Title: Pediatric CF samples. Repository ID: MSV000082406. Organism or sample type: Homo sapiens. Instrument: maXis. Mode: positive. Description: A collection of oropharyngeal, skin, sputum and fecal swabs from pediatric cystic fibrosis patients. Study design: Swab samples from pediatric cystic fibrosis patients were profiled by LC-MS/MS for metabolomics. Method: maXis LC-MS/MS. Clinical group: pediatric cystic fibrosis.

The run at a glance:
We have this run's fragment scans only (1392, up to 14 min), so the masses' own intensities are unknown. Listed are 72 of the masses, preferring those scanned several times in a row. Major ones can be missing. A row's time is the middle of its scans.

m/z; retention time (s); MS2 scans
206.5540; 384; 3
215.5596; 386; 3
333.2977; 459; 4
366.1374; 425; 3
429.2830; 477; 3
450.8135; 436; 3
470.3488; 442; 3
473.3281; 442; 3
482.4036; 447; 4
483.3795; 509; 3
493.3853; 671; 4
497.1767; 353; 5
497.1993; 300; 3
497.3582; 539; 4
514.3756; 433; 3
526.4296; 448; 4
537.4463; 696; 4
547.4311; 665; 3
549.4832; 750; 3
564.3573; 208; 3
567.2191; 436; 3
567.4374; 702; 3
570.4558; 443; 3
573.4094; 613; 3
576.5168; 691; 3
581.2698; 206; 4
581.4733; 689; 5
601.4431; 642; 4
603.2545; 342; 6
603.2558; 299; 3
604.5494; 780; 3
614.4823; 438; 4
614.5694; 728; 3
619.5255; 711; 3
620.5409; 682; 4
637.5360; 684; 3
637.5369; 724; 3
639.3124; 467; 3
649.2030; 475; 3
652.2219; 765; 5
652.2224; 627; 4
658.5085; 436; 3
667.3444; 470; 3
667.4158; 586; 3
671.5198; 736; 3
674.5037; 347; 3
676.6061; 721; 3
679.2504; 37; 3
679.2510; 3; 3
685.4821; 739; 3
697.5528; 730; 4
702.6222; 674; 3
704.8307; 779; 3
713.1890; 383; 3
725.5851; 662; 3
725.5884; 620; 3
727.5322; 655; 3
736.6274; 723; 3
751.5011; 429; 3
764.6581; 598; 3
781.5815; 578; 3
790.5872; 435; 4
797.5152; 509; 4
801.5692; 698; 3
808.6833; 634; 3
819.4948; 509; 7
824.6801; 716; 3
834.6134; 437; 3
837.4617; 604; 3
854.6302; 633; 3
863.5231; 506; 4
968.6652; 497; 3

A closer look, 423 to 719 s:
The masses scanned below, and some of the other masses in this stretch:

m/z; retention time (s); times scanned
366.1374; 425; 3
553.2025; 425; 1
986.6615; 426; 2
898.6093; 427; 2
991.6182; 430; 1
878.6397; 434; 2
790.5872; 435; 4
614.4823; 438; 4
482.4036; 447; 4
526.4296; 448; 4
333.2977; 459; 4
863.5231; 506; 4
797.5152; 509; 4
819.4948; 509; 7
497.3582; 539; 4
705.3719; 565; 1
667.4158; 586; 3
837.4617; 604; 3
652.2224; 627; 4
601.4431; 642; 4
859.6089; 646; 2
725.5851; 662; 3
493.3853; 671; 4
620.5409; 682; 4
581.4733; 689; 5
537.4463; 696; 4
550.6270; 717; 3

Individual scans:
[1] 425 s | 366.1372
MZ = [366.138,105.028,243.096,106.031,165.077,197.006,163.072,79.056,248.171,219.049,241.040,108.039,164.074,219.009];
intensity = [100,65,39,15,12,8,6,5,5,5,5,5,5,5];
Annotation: Not annotated.

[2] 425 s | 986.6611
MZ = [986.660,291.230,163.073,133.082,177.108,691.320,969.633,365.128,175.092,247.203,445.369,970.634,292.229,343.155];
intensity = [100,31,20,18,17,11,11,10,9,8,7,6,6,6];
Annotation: Tentative composition C49H96NO18+. A better scan would help confirm this.

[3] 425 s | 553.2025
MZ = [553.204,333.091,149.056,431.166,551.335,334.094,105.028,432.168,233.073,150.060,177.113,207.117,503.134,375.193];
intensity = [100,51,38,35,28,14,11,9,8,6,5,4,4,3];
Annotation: Tentative composition C28H34NaO10+. A better scan would help confirm this.

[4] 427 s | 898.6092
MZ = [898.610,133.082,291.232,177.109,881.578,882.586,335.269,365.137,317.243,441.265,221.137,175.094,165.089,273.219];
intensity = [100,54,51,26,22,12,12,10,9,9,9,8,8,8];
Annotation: Tentative composition C45H88NO16+. A better scan would help confirm this.

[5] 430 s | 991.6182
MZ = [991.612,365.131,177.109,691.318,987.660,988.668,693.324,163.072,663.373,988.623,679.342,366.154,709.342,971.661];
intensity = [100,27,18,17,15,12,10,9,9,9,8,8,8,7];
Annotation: Tentative composition C49H92NaO18+. This ion alone may not settle the call.

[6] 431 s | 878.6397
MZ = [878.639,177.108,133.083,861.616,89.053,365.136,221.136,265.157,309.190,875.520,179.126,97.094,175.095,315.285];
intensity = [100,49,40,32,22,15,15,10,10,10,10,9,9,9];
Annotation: Tentative composition C43H92NO16+.

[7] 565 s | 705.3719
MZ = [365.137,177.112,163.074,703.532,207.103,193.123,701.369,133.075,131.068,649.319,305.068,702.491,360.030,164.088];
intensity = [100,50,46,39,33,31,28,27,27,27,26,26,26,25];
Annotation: Small ions: 133.075 C8H9N2+.

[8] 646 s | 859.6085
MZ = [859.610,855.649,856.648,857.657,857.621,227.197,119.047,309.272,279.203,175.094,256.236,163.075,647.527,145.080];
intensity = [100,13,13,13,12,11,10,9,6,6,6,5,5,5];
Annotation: No annotation.

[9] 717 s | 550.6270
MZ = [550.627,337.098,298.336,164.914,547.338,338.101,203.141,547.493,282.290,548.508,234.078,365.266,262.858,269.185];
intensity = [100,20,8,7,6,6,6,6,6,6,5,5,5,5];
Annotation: Tentative composition C38H80N+.

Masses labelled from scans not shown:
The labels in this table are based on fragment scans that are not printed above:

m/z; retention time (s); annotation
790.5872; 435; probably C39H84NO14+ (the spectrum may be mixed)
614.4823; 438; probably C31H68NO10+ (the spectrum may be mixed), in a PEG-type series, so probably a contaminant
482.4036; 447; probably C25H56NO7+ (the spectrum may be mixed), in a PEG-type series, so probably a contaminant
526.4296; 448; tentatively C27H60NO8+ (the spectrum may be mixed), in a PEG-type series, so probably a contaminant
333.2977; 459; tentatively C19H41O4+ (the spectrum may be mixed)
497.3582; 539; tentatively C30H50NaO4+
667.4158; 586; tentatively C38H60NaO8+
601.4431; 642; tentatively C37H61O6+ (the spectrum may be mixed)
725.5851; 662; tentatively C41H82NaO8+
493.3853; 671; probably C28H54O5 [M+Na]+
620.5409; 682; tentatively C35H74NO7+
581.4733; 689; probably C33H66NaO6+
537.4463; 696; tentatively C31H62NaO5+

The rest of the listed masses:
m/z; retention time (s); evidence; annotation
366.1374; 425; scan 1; unlabelled
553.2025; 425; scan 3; tentatively C28H34NaO10+
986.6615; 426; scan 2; tentatively C49H96NO18+
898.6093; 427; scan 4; tentatively C45H88NO16+
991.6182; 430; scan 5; tentatively C49H92NaO18+
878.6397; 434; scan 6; tentatively C43H92NO16+
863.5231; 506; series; probably an ethoxylated polymer, one of a series with steps of C2H4O
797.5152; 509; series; probably an ethoxylated polymer, one of a series with steps of C2H4O
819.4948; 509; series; probably an ethoxylated polymer, one of a series with steps of C2H4O
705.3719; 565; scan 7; unlabelled
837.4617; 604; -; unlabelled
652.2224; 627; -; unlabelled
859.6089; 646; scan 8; unlabelled
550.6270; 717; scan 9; tentatively C38H80N+